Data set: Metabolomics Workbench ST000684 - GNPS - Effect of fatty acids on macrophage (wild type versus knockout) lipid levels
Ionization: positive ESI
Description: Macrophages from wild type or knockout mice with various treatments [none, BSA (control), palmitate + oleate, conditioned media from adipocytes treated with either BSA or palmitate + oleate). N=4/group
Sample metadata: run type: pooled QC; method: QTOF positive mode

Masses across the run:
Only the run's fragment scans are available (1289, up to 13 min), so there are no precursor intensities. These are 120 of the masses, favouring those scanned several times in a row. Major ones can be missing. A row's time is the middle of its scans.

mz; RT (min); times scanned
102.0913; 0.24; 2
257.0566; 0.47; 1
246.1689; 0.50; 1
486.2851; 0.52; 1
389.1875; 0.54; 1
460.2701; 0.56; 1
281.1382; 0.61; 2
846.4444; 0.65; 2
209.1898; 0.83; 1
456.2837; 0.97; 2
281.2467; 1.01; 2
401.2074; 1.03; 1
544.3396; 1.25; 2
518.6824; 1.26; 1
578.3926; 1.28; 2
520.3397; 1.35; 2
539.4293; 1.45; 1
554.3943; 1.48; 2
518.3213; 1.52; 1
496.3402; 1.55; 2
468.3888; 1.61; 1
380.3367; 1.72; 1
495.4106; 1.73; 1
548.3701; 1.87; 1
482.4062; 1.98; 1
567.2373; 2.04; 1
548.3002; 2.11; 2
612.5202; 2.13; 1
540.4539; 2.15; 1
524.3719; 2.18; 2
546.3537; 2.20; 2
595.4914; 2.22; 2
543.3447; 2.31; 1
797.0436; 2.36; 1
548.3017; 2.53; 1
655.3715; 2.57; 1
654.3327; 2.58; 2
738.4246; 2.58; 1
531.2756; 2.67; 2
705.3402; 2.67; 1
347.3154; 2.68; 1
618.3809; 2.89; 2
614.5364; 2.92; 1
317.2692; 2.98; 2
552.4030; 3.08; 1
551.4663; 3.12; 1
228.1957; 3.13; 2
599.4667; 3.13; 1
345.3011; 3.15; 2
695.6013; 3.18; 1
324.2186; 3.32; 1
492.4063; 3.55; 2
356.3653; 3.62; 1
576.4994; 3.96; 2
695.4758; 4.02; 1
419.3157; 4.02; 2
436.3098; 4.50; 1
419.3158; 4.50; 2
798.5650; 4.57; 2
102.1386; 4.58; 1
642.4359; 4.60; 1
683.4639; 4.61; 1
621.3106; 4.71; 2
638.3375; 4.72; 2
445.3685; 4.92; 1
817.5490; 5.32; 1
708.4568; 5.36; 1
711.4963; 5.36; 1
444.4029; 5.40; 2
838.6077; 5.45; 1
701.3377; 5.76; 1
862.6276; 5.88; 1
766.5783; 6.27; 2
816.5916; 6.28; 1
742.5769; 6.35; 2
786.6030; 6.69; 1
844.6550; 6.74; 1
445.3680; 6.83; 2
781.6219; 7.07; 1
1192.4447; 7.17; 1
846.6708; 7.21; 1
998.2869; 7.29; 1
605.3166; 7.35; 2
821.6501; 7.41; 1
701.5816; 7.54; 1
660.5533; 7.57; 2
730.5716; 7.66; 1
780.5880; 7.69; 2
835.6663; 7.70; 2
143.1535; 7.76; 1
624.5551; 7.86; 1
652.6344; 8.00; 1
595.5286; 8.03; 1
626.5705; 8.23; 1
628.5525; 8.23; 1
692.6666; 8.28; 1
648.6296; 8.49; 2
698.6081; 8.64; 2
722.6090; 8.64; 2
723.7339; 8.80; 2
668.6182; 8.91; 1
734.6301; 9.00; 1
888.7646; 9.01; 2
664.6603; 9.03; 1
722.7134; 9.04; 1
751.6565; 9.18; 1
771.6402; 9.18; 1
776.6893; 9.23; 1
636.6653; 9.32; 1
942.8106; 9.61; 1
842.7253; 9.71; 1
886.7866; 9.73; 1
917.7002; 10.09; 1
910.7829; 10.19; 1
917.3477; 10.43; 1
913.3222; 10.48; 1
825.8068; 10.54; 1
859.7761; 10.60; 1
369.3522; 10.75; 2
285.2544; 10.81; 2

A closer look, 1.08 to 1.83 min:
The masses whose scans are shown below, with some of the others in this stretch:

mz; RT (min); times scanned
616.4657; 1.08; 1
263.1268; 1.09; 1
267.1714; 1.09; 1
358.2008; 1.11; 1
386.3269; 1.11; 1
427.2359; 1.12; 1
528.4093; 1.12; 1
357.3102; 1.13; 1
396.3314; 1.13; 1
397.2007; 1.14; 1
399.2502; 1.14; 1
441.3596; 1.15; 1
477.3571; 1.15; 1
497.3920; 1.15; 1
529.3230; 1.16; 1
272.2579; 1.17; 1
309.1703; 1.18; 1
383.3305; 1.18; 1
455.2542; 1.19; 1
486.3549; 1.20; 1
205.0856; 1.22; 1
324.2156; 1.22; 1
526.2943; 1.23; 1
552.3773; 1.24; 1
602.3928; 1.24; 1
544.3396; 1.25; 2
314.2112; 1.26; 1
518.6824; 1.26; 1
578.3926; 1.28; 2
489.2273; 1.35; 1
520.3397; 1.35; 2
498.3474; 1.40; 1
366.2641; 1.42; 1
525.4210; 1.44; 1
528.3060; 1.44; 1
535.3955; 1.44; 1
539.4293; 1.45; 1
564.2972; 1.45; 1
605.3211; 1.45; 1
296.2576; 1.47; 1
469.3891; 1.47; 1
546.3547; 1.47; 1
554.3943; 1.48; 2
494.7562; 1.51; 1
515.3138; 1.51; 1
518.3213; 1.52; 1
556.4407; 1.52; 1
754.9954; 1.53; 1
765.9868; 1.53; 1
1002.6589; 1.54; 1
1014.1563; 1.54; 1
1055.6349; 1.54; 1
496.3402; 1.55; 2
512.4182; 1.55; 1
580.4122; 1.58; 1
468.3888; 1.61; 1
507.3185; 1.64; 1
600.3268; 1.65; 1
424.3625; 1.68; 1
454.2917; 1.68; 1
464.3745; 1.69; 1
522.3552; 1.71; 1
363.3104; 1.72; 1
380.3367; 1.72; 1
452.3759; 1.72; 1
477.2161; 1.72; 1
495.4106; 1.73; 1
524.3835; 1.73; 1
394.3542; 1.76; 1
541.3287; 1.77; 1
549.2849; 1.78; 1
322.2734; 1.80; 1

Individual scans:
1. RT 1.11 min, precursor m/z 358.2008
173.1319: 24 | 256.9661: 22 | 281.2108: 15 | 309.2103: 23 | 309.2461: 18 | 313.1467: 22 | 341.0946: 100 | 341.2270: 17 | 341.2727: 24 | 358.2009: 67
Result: Fragments with one fitting formula: 173.1319 C13H17+.

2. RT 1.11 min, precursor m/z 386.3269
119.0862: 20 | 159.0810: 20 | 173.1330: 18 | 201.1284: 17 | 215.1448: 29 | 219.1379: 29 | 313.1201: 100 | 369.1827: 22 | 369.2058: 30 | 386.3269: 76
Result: Fragments with one fitting formula: 173.1330 C13H17+, 119.0862 C9H11+.

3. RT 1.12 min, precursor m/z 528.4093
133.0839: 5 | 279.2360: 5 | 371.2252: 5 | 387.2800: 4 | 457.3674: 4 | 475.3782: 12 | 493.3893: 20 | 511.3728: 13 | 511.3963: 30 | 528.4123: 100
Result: Composition C26H58NO9+; not identified further. A better scan would help confirm this.

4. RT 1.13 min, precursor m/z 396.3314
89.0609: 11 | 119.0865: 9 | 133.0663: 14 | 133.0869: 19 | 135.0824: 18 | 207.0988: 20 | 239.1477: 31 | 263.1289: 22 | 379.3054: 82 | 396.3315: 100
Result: Best ion formula, uncertain: C20H46NO6+. A better scan would help confirm this.

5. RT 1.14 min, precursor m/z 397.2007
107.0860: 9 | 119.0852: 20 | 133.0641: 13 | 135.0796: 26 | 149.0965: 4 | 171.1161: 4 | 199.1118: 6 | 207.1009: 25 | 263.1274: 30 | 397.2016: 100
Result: Best ion formula, uncertain: C24H29O5+.
Peaks:
  397.2016 C24H29O5+ (precursor)
  263.1274 C15H19O4+ loss of C9H10O
  207.1009 C12H15O3+ loss of C12H14O2
  199.1118 C14H15O+ loss of C10H14O4
  171.1161 C13H15+
  149.0965 C10H13O+
  135.0796 C9H11O+
  133.0641 C9H9O+
  119.0852 C9H11+
  107.0860 C8H11+
Chance of each structure for C24H30O6 [M+H-H2O]+:
  Dimethyldibenzylidene sorbitol, Cc1ccc(C2OC3COC(c4ccc(C)c(C)c4)OC3C(C(O)CO)O2)cc1C (0.10)
  Cc1cc(C)cc(C2OC3COC(c4cc(C)cc(C)c4)OC3C(C(O)CO)O2)c1 (0.03)
  none of these (0.87)

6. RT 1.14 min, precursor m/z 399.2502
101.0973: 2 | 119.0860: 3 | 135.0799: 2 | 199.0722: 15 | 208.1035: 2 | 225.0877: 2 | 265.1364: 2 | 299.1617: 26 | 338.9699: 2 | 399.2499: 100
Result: [M+H]+ of C18H39O7P; best candidate, uncertain: Tri(butoxyethyl)phosphate, CCCCOCCOP(=O)(OCCOCCCC)OCCOCCCC. Class: Organic phosphoric acids and derivatives.
Peaks:
  399.2499 C18H40O7P+ (precursor)
  299.1617 C12H28O6P+ loss of C6H12O
  225.0877 C8H18O5P+ loss of C10H22O2
  199.0722 C6H16O5P+
  135.0799 C9H11O+
  119.0860 C9H11+
Chance of each structure for C18H39O7P [M+H]+:
  Tri(butoxyethyl)phosphate, CCCCOCCOP(=O)(OCCOCCCC)OCCOCCCC (0.69)
  tris[1-(2-methylpropoxy)ethyl] phosphate, CC(C)COC(C)OP(=O)(OC(C)OCC(C)C)OC(C)OCC(C)C (0.05)
  tris(1-propoxypropyl) phosphate, CCCOC(CC)OP(=O)(OC(CC)OCCC)OC(CC)OCCC (0.04)
  none of these (0.22)

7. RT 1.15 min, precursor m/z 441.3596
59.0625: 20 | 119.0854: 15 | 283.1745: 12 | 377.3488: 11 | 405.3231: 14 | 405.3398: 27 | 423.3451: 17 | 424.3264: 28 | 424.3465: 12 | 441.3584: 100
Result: Fragments with one fitting formula: 119.0854 C9H11+.

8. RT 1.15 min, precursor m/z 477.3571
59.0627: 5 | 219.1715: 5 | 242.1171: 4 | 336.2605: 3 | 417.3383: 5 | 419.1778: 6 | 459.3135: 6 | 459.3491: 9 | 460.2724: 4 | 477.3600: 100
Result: Unknown.

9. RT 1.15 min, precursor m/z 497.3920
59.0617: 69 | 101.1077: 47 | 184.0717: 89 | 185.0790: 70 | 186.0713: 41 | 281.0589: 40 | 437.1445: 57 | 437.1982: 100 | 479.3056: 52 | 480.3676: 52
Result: Fragments with one fitting formula: 101.1077 C5H13N2+.

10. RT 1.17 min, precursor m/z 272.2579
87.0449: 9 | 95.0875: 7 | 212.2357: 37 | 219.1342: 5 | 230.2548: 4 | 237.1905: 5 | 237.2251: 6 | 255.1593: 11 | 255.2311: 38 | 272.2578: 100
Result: Composition C16H34NO2+; not identified further. A better scan would help confirm this.

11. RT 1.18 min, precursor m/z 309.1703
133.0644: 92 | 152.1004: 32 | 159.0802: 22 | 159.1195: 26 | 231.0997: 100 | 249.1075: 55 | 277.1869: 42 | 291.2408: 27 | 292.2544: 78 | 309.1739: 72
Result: No confident match or formula.

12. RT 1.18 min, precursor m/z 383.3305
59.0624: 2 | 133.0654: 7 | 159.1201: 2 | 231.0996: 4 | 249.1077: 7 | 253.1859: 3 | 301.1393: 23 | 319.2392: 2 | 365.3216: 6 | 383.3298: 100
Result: Best ion formula, uncertain: C27H43O+. Possibly formed in the source.

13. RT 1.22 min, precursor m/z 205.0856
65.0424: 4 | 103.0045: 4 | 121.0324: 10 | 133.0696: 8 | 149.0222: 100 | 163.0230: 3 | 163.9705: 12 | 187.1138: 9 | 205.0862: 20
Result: Composition C12H13O3+; not identified further. A better scan would help confirm this.

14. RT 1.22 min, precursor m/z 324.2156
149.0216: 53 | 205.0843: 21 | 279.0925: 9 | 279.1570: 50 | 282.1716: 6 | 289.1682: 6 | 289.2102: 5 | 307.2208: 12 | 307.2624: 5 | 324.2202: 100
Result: Neutral losses: C2H7N to 279.1570.

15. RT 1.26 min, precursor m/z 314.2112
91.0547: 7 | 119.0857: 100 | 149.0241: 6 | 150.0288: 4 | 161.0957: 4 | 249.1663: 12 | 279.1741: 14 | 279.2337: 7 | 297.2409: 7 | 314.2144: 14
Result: Ion C20H28NO2+, likely [M+NH4]+ of C20H24O2; structure open.
Peaks:
  314.2144 C20H28NO2+ (precursor)
  279.1741 C20H23O+ loss of H2O + NH3
  119.0857 C9H11+ loss of C11H17NO2
  91.0547 C7H7+

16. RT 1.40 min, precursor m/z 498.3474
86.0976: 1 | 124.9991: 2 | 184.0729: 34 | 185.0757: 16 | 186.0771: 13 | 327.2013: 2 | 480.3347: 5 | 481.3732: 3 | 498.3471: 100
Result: Composition C24H51NO7P+; not identified further. The selected precursor is its M+2 isotope peak.

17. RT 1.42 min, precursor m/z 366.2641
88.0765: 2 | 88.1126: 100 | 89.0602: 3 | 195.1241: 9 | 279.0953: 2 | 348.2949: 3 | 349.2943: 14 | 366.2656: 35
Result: Best ion formula, uncertain: C21H36NO4+.
Peaks:
  366.2656 C21H36NO4+ (precursor)
  88.1126 C5H14N+
Chance of each structure for C21H35NO4 [M+H]+:
  CCCCCCCCCCCCNC(Cc1ccc(O)c(O)c1)C(=O)O (0.05)
  none of these (0.95)

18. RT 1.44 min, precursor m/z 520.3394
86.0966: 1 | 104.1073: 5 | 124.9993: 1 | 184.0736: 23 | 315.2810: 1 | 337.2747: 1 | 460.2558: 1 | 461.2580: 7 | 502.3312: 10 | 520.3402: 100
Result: Tentatively the lipid LPC 18:2 (C26H50NO7P, [M+H]+).
Peaks:
  520.3402 C26H51NO7P+ (precursor)
  502.3312 C26H49NO6P+ loss of H2O
  184.0736 C5H15NO4P+
  124.9993 C2H6O4P+
  104.1073 C5H14NO+

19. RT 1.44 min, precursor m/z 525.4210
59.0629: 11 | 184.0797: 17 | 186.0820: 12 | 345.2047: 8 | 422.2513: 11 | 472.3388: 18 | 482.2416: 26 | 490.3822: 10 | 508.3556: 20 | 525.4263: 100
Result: Neutral losses: H2O + NH3 to 490.3822.

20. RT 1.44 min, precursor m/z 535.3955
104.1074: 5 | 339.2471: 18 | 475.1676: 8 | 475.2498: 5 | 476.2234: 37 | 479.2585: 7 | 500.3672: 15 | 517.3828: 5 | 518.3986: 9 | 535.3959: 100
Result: Neutral losses: H2O to 517.3828. Fragments with one fitting formula: 104.1074 C5H14NO+.

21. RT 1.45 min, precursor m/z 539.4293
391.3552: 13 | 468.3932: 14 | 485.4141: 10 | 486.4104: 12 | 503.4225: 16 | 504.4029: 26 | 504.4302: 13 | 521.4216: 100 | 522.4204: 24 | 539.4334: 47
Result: Best ion formula, uncertain: C32H59O6+. A better scan would help confirm this.
Peaks:
  539.4334 C32H59O6+ (precursor)
  521.4216 C32H57O5+ loss of H2O
  468.3932 C32H52O2+•
  391.3552 C26H47O2+ loss of C6H12O4

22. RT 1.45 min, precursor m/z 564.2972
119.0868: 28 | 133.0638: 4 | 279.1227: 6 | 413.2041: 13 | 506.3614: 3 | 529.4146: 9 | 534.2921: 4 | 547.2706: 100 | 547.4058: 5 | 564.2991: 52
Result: Best ion formula, uncertain: C33H42NO7+. A better scan would help confirm this.
Peaks:
  564.2991 C33H42NO7+ (precursor)
  547.2706 C33H39O7+ loss of NH3
  279.1227 C15H19O5+
  133.0638 C9H9O+

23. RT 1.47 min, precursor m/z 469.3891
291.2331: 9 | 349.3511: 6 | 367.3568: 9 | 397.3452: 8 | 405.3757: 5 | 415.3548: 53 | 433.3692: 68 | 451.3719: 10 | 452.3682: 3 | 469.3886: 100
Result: Ion C28H53O5+, likely [M+H]+ of C28H52O5; structure open.
Peaks:
  469.3886 C28H53O5+ (precursor)
  433.3692 C28H49O3+ loss of 2 H2O
  415.3548 C28H47O2+ loss of 3 H2O
  397.3452 C28H45O+
  367.3568 C24H47O2+ loss of C4H6O3

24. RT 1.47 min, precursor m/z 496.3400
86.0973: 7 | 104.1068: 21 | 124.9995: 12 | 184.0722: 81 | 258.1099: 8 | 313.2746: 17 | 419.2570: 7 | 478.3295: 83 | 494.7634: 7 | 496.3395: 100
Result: Lipid: LPC 16:0 (C24H50NO7P, [M+H]+).
Peaks:
  496.3395 C24H51NO7P+ (precursor)
  478.3295 C24H49NO6P+ loss of H2O
  419.2570 C21H40O6P+
  313.2746 C19H37O3+ loss of C5H14NO4P
  258.1099 C8H21NO6P+
  184.0722 C5H15NO4P+
  124.9995 C2H6O4P+
  104.1068 C5H14NO+
  86.0973 C5H12N+

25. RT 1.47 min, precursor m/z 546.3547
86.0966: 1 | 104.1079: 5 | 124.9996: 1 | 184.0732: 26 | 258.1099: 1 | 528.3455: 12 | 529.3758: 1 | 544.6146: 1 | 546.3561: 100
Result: LPC 20:3, C28H52NO7P, [M+H]+; lysophosphatidylcholine by its class-specific fragments. Double-bond position and branching are not determined.
Peaks:
  546.3561 C28H53NO7P+ (precursor)
  528.3455 C28H51NO6P+ loss of H2O
  184.0732 C5H15NO4P+
  124.9996 C2H6O4P+
  104.1079 C5H14NO+

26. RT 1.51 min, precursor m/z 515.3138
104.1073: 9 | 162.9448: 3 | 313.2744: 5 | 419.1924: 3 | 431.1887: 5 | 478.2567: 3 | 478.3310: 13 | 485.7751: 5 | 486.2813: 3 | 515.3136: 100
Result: Fragments with one fitting formula: 104.1073 C5H14NO+. Commonly read as 104.1073 (choline), though other structures fit.

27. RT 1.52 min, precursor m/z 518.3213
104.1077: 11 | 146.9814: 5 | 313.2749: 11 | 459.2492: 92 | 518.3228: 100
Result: Comes out with scan 24, and the two masses fit one molecule, C24H50NO7P, as [M+H]+ there and [M+Na]+ here. Lipid LPC 16:0 (C24H50NO7P, [M+Na]+), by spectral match. Class: lysophosphatidylcholine.
Peaks:
  518.3228 C24H50NNaO7P+ (precursor)
  459.2492 C21H41NaO7P+ loss of C3H9N
  313.2749 C19H37O3+
  146.9814 C2H5NaO4P+
  104.1077 C5H14NO+

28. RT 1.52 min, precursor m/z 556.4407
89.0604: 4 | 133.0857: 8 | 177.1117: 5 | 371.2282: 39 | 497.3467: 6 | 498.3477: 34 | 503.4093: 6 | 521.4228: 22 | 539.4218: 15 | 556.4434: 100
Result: [M+NH4]+ of C28H58O9; a weak lead is Octaethylene glycol monododecyl ether, CCCCCCCCCCCCOCCOCCOCCOCCOCCOCCOCCOCCO or something close to it.

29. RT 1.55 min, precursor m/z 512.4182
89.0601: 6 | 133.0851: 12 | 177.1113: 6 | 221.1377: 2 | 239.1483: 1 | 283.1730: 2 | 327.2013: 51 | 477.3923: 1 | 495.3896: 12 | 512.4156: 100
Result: Ion C26H58NO8+, likely [M+NH4]+ of C26H54O8; structure open. Class: Organooxygen compounds.
Peaks:
  512.4156 C26H58NO8+ (precursor)
  495.3896 C26H55O8+ loss of NH3
  327.2013 C14H31O8+ loss of C12H27N
  177.1113 C8H17O4+
  133.0851 C6H13O3+
  89.0601 C4H9O2+
Chance of each structure for C26H54O8 [M+NH4]+:
  Dodecylheptaglycol, CCCCCCCCCCCCOCCOCCOCCOCCOCCOCCOCCO (0.18)
  CCCCCCCCCCC(C)OCCOCCOCCOCCOCCOCCOCCO (in silico) (0.07)
  CCCCCCCC(CCCC)OCCOCCOCCOCCOCCOCCOCCO (0.06)
  none of these (0.69)

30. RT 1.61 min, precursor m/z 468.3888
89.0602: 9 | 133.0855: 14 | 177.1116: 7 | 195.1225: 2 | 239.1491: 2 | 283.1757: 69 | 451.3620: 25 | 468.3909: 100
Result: [M+NH4]+ of C24H50O7; a weak lead is Hexaethylene glycol monododecyl ether, CCCCCCCCCCCCOCCOCCOCCOCCOCCOCCO or something close to it. Class: Organooxygen compounds.
Peaks:
  468.3909 C24H54NO7+ (precursor)
  451.3620 C24H51O7+ loss of NH3
  283.1757 C12H27O7+ loss of C12H27N
Chance of each structure for C24H50O7 [M+NH4]+:
  Hexaethylene glycol monododecyl ether, CCCCCCCCCCCCOCCOCCOCCOCCOCCOCCO (0.36)
  CCCCCCCCCCC(C)OCCOCCOCCOCCOCCOCCO (in silico) (0.04)
  CCCCCCCC(CCCC)OCCOCCOCCOCCOCCOCCO (0.03)
  none of these (0.57)

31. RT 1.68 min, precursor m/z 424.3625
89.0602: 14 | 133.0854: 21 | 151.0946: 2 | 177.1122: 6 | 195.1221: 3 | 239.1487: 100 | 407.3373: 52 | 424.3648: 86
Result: Laureth-5, CCCCCCCCCCCCOCCOCCOCCOCCOCCO or a close isomer (C22H46O6, [M+NH4]+). Class: Organooxygen compounds.
Peaks:
  424.3648 C22H50NO6+ (precursor)
  407.3373 C22H47O6+ loss of NH3
  239.1487 C10H23O6+ loss of C12H27N
Chance of each structure for C22H46O6 [M+NH4]+:
  Laureth-5, CCCCCCCCCCCCOCCOCCOCCOCCOCCO (0.46)
  CCCCCCCCCCC(C)OCCOCCOCCOCCOCCO (0.04)
  none of these (0.50)

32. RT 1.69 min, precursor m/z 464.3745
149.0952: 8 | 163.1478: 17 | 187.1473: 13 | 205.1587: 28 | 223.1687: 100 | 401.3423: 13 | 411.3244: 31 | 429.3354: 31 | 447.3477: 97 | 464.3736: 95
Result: Best ion formula, uncertain: C28H50NO4+.
Peaks:
  464.3736 C28H50NO4+ (precursor)
  447.3477 C28H47O4+ loss of NH3
  429.3354 C28H45O3+ loss of H2O + NH3
  411.3244 C28H43O2+ loss of 2 H2O + NH3
  401.3423 C27H45O2+ loss of CH5NO2
  223.1687 C14H23O2+
  205.1587 C14H21O+
  187.1473 C14H19+
  163.1478 C12H19+
  149.0952 C10H13O+

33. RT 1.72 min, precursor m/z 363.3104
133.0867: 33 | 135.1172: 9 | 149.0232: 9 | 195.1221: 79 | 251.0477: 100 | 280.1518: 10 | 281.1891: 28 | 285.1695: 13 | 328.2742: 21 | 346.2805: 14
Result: Neutral losses: H2O + NH3 to 328.2742. Fragments with one fitting formula: 135.1172 C10H15+, 133.0867 C6H13O3+. Commonly read as 133.0867 (polyethylene glycol unit), though other structures fit.

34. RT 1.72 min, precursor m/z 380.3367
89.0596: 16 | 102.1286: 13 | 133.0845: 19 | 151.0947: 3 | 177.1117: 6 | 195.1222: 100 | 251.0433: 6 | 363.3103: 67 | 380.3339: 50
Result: Neutral losses: NH3 to 363.3103. Fragments with one fitting formula: 102.1286 C6H16N+, 89.0596 C4H9O2+. Commonly read as 89.0596 (polyethylene glycol unit), though other structures fit.

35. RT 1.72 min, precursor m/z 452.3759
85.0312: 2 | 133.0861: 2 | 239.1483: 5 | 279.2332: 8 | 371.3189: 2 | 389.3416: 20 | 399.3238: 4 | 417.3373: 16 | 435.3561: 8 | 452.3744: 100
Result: Ion C27H50NO4+, likely [M+NH4]+ of C27H46O4; structure open.
Peaks:
  452.3744 C27H50NO4+ (precursor)
  417.3373 C27H45O3+ loss of H2O + NH3
  399.3238 C27H43O2+ loss of 2 H2O + NH3
  389.3416 C26H45O2+ loss of CH5NO2
  371.3189 C25H41NO+•
  279.2332 C18H31O2+ loss of C9H19NO2
Chance of each structure for C27H46O4 [M+NH4]+:
  CC(C)CCCC(C)C1CCC2C3CC(=O)OC(C)(CCCCC(=O)O)C3CCC12C (0.17)
  CC(C)CCCC(C)C1CCC2C(CC(=O)O)C(C3(C)CCC(O)CC3=O)CCC12C (0.11)
  none of these (0.72)

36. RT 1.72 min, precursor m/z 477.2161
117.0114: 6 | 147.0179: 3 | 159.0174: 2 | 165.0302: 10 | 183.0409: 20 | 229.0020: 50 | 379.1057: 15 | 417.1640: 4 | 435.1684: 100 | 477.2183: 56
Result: Best ion formula, uncertain: C22H39O7P2+. Class: Benzene and substituted derivatives.
Peaks:
  477.2183 C22H39O7P2+ (precursor)
  435.1684 C19H33O7P2+ loss of C3H6
  379.1057 C15H25O7P2+ loss of C7H14
  229.0020 C5H11O6P2+
  165.0302 C5H10O4P+

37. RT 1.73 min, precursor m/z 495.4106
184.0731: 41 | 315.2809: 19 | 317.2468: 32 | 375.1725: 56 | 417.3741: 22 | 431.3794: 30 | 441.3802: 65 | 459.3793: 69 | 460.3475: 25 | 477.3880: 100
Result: Neutral losses: 3 H2O to 441.3802.

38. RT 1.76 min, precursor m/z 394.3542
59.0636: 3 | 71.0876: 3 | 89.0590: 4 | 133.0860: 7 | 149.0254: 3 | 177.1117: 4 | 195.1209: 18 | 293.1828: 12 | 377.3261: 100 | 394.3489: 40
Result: Ion C21H48NO5+, likely [M+NH4]+ of C21H44O5; structure open. Class: Organooxygen compounds.
Peaks:
  394.3489 C21H48NO5+ (precursor)
  377.3261 C21H45O5+ loss of NH3
Chance of each structure for C21H44O5 [M+NH4]+:
  2-[2-[2-(2-tridecoxyethoxy)ethoxy]ethoxy]ethanol, CCCCCCCCCCCCCOCCOCCOCCOCCO (0.25)
  2-[2-[2-[2-(11-methyldodecoxy)ethoxy]ethoxy]ethoxy]ethanol, CC(C)CCCCCCCCCCOCCOCCOCCOCCO (0.03)
  none of these (0.72)

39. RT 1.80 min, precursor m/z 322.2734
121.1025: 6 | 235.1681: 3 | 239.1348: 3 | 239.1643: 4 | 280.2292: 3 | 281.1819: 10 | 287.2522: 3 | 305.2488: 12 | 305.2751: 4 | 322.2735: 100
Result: Composition C20H36NO2+; not identified further.

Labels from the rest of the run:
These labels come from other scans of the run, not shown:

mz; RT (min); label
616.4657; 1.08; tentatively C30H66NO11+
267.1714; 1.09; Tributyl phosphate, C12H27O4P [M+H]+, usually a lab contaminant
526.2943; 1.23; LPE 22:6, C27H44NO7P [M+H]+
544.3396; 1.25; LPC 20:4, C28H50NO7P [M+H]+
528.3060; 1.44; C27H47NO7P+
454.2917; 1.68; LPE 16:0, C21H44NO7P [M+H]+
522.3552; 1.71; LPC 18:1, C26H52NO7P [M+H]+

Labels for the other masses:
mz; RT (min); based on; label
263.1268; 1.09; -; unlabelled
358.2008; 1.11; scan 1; unlabelled
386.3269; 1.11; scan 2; unlabelled
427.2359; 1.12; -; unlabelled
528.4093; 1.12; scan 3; probably C26H58NO9+
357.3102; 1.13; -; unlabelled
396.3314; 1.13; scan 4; tentatively C20H46NO6+
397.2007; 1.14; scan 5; tentatively C24H29O5+
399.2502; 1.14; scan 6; tentatively Tri(butoxyethyl)phosphate, C18H39O7P [M+H]+, usually a lab contaminant
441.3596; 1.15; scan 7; unlabelled
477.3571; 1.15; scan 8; unlabelled
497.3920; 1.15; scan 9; unlabelled
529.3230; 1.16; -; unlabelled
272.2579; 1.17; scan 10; probably C16H34NO2+
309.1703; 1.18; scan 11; unlabelled
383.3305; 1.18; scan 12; tentatively C27H43O+
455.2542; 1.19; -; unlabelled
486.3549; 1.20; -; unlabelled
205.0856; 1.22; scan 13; probably C12H13O3+
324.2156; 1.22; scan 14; unlabelled
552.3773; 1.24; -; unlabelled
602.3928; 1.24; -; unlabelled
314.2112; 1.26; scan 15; probably C20H24O2 [M+NH4]+
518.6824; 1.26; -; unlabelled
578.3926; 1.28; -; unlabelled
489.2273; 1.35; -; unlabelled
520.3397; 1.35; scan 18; tentatively LPC 18:2, C26H50NO7P [M+H]+
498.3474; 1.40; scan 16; perhaps an isotope peak of C24H51NO7P+
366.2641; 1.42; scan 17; tentatively C21H36NO4+
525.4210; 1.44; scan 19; unlabelled
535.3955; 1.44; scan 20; unlabelled
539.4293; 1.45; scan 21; tentatively C32H59O6+
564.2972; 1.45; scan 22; tentatively C33H42NO7+
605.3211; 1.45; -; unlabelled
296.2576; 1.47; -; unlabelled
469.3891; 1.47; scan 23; probably C28H52O5 [M+H]+
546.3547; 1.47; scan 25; LPC 20:3, C28H52NO7P [M+H]+
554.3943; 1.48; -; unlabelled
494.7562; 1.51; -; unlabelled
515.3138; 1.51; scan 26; unlabelled
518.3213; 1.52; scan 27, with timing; probably [M+Na]+ of the molecule that gives 496.3402 (LPC 16:0)
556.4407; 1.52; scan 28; tentatively Octaethylene glycol monododecyl ether or an isomer, C28H58O9 [M+NH4]+, usually a lab contaminant
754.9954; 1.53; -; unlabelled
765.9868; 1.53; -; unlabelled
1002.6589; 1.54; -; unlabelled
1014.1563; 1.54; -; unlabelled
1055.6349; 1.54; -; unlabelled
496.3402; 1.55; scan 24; LPC 16:0, C24H50NO7P [M+H]+
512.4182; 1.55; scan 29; probably C26H54O8 [M+NH4]+, in a PEG-type series, so probably a contaminant
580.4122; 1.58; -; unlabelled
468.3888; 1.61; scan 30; tentatively Hexaethylene glycol monododecyl ether or an isomer, C24H50O7 [M+NH4]+, usually a lab contaminant
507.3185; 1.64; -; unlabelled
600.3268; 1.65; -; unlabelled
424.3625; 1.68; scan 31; Laureth-5 or an isomer, C22H46O6 [M+NH4]+, usually a lab contaminant
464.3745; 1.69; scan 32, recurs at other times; tentatively C28H50NO4+ (perhaps background, or a peak's tail)
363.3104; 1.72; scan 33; unlabelled
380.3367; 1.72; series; likely a PEG-type polymer or detergent, one of a series with steps of C2H4O
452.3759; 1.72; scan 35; probably C27H46O4 [M+NH4]+
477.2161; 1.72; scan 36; tentatively C22H39O7P2+
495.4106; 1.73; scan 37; unlabelled
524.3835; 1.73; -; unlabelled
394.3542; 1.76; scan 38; probably C21H44O5 [M+NH4]+
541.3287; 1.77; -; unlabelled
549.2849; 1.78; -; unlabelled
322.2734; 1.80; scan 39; probably C20H36NO2+

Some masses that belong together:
- At 1.55 min, 2 masses probably come from one molecule, LPC 16:0 (C24H50NO7P): 496.3402 [M+H]+ and 518.3213 [M+Na]+.